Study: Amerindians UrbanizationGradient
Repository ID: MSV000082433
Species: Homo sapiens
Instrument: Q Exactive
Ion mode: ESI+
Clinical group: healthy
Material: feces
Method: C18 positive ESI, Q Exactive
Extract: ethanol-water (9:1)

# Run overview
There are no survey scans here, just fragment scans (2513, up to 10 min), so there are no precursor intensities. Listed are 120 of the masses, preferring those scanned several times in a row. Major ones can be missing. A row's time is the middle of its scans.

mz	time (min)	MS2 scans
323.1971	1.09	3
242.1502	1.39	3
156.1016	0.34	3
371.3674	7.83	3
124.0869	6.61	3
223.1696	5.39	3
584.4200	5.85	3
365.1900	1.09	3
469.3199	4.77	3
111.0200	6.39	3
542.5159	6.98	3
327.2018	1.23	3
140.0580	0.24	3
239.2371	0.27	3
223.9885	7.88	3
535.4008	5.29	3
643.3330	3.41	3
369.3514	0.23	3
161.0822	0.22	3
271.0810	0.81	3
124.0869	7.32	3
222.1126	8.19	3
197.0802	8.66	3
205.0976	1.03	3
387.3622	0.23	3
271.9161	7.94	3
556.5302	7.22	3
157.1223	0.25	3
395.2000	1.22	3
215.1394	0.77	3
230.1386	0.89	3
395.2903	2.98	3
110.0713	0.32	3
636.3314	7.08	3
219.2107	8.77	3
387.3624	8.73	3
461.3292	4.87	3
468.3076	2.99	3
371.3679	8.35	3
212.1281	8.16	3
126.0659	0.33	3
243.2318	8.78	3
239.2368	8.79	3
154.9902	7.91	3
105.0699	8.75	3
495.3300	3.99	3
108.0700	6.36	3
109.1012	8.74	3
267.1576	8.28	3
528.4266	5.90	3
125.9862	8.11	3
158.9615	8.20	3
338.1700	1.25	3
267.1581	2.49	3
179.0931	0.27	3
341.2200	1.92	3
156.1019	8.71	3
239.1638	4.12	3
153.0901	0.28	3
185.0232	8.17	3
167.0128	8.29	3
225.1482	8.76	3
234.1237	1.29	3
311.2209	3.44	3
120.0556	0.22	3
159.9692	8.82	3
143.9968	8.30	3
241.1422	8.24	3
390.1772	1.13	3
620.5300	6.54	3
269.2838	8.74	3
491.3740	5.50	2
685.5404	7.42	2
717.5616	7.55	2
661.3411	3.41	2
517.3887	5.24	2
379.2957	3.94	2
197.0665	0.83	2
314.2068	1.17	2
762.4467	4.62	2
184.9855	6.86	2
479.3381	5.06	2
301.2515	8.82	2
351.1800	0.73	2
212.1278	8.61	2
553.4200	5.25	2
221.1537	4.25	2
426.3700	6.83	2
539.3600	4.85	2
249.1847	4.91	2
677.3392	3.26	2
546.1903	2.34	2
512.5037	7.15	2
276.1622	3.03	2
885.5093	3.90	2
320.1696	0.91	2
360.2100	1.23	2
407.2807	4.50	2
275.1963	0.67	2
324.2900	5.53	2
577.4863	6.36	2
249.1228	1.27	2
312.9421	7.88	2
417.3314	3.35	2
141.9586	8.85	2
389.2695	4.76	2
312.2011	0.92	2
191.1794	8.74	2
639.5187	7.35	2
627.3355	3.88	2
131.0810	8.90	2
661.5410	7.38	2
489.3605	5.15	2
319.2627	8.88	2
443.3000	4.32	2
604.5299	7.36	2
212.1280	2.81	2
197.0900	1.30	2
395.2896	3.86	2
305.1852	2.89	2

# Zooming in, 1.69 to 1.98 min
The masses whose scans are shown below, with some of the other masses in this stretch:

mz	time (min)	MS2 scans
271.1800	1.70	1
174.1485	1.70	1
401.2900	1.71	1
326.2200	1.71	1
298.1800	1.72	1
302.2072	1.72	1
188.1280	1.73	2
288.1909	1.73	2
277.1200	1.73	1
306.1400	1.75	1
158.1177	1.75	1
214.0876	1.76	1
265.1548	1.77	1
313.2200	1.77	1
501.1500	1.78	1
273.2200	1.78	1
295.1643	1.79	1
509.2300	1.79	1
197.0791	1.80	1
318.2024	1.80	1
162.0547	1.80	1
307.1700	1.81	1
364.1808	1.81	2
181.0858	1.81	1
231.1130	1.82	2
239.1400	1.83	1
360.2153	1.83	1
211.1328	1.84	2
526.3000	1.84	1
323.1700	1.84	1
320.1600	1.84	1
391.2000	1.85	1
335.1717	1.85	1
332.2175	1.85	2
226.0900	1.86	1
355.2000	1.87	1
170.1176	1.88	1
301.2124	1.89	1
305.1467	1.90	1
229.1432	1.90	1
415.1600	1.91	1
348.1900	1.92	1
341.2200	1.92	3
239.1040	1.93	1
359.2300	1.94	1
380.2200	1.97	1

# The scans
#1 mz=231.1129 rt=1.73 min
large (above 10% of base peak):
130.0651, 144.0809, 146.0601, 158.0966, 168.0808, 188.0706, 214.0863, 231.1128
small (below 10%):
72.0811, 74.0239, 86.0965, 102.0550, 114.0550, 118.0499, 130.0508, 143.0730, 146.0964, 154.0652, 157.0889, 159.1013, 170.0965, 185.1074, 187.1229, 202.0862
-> Putatively Tetrahydroharman-3-carboxylic acid (C13H14N2O2, [M+H]+): CC1NC(C(=O)O)Cc2c1[nH]c1ccccc21

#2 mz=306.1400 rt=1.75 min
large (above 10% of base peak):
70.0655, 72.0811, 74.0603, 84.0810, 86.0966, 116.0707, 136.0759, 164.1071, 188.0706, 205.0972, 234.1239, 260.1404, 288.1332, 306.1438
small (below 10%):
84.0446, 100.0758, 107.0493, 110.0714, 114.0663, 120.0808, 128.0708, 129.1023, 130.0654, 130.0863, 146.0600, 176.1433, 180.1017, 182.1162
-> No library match. No confident formula. Low-mass fragments fit 86.0966 C5H12N+, 84.0810 C5H10N+, 74.0603 C3H8NO+, 72.0811 C4H10N+, 70.0655 C4H8N+.

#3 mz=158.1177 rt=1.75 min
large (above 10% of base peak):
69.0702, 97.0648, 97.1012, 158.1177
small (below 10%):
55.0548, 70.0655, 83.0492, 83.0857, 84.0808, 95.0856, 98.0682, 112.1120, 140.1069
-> Assigned product ions: 97.1012 C7H13+, 97.0648 C6H9O+, 69.0702 C5H9+. Ion formula C8H16NO2+; adduct and structure open.

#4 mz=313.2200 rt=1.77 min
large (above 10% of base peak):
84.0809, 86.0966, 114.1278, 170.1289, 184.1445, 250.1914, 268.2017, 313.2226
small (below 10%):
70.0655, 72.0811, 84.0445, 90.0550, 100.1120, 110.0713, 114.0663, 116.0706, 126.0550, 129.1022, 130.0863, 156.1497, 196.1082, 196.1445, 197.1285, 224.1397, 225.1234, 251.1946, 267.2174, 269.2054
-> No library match. No confident formula. Low-mass fragments fit 116.0706 C5H10NO2+, 114.1278 C7H16N+, 86.0966 C5H12N+, 84.0809 C5H10N+, 70.0655 C4H8N+.

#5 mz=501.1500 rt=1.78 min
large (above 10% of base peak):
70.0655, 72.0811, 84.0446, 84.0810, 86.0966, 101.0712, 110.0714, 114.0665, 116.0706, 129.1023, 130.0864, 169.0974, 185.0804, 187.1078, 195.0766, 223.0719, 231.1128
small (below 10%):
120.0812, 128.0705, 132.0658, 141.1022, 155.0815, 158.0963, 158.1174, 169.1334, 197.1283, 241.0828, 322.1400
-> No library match. Tentative formulas, best first: C24H25N2O10+ 0.12. Low-mass fragments fit 116.0706 C5H10NO2+, 86.0966 C5H12N+, 84.0810 C5H10N+, 72.0811 C4H10N+, 70.0655 C4H8N+.

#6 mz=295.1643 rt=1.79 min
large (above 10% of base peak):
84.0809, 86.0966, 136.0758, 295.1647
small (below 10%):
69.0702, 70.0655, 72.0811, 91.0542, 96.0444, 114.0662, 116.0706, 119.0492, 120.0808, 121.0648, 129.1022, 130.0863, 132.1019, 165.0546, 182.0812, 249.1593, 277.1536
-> Fragments: 136.0758 C8H10NO+, 86.0966 C5H12N+, 84.0809 C5H10N+. H-Leu-Tyr-OH, CC(C)CC(N)C(=O)NC(Cc1ccc(O)cc1)C(=O)O or a close isomer (C15H22N2O4, [M+H]+).
Structure candidates for C15H22N2O4 [M+H]+, most likely first:
  H-Leu-Tyr-OH, CC(C)CC(N)C(=O)NC(Cc1ccc(O)cc1)C(=O)O (46%)
  Ile-Tyr, CCC(C)C(N)C(=O)NC(Cc1ccc(O)cc1)C(=O)O (7%)
  not listed (47%)

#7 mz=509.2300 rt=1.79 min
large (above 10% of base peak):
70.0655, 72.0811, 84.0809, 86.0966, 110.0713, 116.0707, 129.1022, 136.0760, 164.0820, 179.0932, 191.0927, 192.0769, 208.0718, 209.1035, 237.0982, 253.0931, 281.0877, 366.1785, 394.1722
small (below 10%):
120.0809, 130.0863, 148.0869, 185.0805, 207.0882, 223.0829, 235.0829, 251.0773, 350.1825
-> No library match. No confident formula. Low-mass fragments fit 116.0707 C5H10NO2+, 86.0966 C5H12N+, 84.0809 C5H10N+, 72.0811 C4H10N+, 70.0655 C4H8N+.

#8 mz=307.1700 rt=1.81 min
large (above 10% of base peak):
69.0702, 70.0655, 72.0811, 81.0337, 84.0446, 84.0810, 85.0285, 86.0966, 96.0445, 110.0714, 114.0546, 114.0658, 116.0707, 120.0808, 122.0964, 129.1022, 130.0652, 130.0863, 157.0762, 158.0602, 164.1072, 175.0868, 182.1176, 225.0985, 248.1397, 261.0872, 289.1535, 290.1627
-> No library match. No confident formula. Low-mass fragments fit 157.0762 C10H9N2+, 116.0707 C5H10NO2+, 86.0966 C5H12N+, 84.0810 C5H10N+, 70.0655 C4H8N+.

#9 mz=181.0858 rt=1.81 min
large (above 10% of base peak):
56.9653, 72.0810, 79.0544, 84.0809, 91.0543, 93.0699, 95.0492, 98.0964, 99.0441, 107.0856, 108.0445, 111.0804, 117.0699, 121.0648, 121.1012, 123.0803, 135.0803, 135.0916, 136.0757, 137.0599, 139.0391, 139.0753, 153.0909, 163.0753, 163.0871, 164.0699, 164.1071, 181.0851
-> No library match. No confident formula. Mass differences fit H2O to 163.0753, CH2O2 to 135.0803, C2H4O2 to 121.0648, C2H2O3 to 107.0856. Low-mass fragments fit 135.0916 C8H11N2+, 107.0856 C8H11+, 93.0699 C7H9+, 79.0544 C6H7+, 72.0810 C4H10N+.

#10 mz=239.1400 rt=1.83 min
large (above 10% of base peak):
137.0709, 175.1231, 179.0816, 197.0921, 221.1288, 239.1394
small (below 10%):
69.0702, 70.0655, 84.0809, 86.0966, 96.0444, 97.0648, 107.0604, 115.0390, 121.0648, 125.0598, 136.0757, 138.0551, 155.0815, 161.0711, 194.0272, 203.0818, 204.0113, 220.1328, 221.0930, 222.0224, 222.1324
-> Ion formula C12H19N2O3+; adduct and structure open. A better scan would help confirm this.

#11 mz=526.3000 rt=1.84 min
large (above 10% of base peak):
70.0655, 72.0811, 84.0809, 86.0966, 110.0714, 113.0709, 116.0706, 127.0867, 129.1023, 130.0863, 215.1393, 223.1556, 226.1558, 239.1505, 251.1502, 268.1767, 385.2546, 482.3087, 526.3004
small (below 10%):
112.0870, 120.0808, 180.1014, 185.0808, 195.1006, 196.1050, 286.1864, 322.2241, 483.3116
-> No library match. No confident formula. Mass differences fit CO2 to 482.3087. Low-mass fragments fit 116.0706 C5H10NO2+, 86.0966 C5H12N+, 84.0809 C5H10N+, 72.0811 C4H10N+, 70.0655 C4H8N+.

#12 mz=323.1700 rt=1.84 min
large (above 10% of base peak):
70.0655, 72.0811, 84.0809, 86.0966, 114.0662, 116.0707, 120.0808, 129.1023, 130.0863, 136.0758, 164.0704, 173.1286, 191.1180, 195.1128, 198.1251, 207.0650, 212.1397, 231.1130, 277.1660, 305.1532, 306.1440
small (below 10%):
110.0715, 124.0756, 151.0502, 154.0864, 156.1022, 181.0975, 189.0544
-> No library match. Tentative formulas, best first: C15H23N4O4+ 0.78. The first would be C15H22N4O4 as [M+H]+. Assuming C15H23N4O4+: fragments: 195.1128 C10H15N2O2+, 191.1180 C11H15N2O+, 130.0863 C6H12NO2+, 84.0809 C5H10N+. Mass differences fit NH3 to 306.1440, CH2O2 to 277.1660.

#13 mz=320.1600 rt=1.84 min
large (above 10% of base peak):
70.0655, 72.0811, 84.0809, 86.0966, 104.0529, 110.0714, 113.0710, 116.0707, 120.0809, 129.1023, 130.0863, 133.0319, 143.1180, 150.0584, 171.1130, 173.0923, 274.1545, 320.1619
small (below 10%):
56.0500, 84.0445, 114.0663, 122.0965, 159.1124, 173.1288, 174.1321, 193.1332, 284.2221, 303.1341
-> Best ion formula, uncertain: C19H23NNaO2+. Another ion of the same compound would help confirm this.

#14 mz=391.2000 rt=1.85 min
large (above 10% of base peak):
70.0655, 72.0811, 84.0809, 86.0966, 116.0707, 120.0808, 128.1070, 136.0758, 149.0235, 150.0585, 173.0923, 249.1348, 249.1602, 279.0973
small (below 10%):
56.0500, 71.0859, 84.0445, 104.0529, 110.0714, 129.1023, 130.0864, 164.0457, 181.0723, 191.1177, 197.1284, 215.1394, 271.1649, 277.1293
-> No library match. Tentative formulas, best first: C16H31N4O5S+ 0.21. Low-mass fragments fit 120.0808 C8H10N+, 116.0707 C5H10NO2+, 86.0966 C5H12N+, 84.0809 C5H10N+, 70.0655 C4H8N+.

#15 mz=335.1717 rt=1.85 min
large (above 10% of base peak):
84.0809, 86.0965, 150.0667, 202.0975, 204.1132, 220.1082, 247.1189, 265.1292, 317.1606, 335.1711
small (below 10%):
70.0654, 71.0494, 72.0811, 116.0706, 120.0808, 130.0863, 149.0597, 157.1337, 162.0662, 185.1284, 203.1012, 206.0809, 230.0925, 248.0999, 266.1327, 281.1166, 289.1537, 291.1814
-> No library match. Tentative formulas, best first: C16H23N4O4+ 0.70. The first would be C16H22N4O4 as [M+H]+. Assuming C16H23N4O4+: assigned ions: 265.1292 C12H17N4O3+, 247.1189 C12H15N4O2+, 204.1132 C11H14N3O+, 202.0975 C11H12N3O+. Mass differences fit H2O to 317.1606.

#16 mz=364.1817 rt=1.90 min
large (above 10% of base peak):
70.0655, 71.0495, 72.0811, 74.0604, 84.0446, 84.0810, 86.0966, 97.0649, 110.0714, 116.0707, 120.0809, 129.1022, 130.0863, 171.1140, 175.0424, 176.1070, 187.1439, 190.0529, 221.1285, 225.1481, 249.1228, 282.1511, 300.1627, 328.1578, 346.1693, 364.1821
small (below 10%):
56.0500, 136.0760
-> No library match. No confident formula. Low-mass fragments fit 116.0707 C5H10NO2+, 86.0966 C5H12N+, 84.0810 C5H10N+, 72.0811 C4H10N+, 70.0655 C4H8N+.

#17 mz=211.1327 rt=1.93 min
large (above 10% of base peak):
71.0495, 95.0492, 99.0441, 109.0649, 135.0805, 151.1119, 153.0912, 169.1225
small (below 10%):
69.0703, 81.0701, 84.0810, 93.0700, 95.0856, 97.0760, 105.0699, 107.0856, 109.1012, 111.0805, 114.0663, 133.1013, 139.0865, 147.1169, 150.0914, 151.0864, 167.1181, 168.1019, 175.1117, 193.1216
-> Peaks explained: 169.1225 C10H17O2+, 153.0912 C9H13O2+, 135.0805 C9H11O+, 109.0649 C7H9O+, 99.0441 C5H7O2+, 95.0492 C6H7O+. Ion formula C12H19O3+; adduct and structure open.

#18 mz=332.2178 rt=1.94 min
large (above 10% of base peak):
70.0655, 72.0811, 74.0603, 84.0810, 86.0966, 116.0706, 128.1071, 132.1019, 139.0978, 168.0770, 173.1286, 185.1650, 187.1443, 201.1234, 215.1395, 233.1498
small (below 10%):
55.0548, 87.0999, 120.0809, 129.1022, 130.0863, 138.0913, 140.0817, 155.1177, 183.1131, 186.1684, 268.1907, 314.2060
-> Fragment formulas: 173.1286 C8H17N2O2+, 86.0966 C5H12N+, 72.0811 C4H10N+. C15H30N3O5+; most likely C15H29N3O5 as [M+H]+. No structure assigned.
Structure candidates for C15H29N3O5 [M+H]+, most likely first:
  Leu-Thr-Val, CC(C)CC(N)C(=O)NC(C(=O)NC(C(=O)O)C(C)C)C(C)O (7%)
  Val-Thr-Leu, CC(C)CC(NC(=O)C(NC(=O)C(N)C(C)C)C(C)O)C(=O)O (7%)
  not listed (86%)

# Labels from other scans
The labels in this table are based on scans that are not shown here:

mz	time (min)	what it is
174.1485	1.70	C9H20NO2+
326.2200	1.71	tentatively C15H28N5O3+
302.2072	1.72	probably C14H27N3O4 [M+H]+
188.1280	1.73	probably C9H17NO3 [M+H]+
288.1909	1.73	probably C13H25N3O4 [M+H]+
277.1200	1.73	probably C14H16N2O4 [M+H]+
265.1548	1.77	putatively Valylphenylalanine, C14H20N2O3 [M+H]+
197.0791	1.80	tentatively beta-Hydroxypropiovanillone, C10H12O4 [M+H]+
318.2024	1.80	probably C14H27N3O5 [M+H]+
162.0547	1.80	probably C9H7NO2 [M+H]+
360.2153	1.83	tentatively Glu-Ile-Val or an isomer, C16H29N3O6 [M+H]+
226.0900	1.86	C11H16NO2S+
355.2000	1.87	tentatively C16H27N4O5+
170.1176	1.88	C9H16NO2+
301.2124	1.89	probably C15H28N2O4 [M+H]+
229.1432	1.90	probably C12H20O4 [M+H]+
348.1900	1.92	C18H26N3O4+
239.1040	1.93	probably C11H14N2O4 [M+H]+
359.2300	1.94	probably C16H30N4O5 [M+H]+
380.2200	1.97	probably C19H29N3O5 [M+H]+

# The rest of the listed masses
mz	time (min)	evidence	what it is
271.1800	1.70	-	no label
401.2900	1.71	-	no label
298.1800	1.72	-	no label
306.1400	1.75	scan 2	no label
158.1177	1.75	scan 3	C8H16NO2+
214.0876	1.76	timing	probably [M+H-NH3]+ of the molecule that gives 231.1130 (putatively Tetrahydroharman-3-carboxylic acid)
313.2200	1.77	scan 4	no label
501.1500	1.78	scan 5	no label
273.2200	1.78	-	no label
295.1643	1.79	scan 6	H-Leu-Tyr-OH or an isomer, C15H22N2O4 [M+H]+
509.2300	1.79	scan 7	no label
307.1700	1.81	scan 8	no label
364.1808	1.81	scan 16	no label
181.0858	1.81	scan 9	no label
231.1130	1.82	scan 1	putatively Tetrahydroharman-3-carboxylic acid, C13H14N2O2 [M+H]+
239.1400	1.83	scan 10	probably C12H19N2O3+
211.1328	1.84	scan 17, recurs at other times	C12H19O3+ (perhaps background, or a peak's tail)
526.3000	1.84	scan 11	no label
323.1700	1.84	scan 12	no label
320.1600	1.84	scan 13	tentatively C19H23NNaO2+
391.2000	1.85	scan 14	no label
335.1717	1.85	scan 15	no label
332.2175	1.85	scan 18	probably C15H29N3O5 [M+H]+
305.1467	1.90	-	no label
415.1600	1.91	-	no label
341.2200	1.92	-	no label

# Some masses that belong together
- At 1.82 min, 2 masses probably come from one molecule, putatively Tetrahydroharman-3-carboxylic acid (C13H14N2O2): 231.1130 [M+H]+ and 214.0876 [M+H-NH3]+.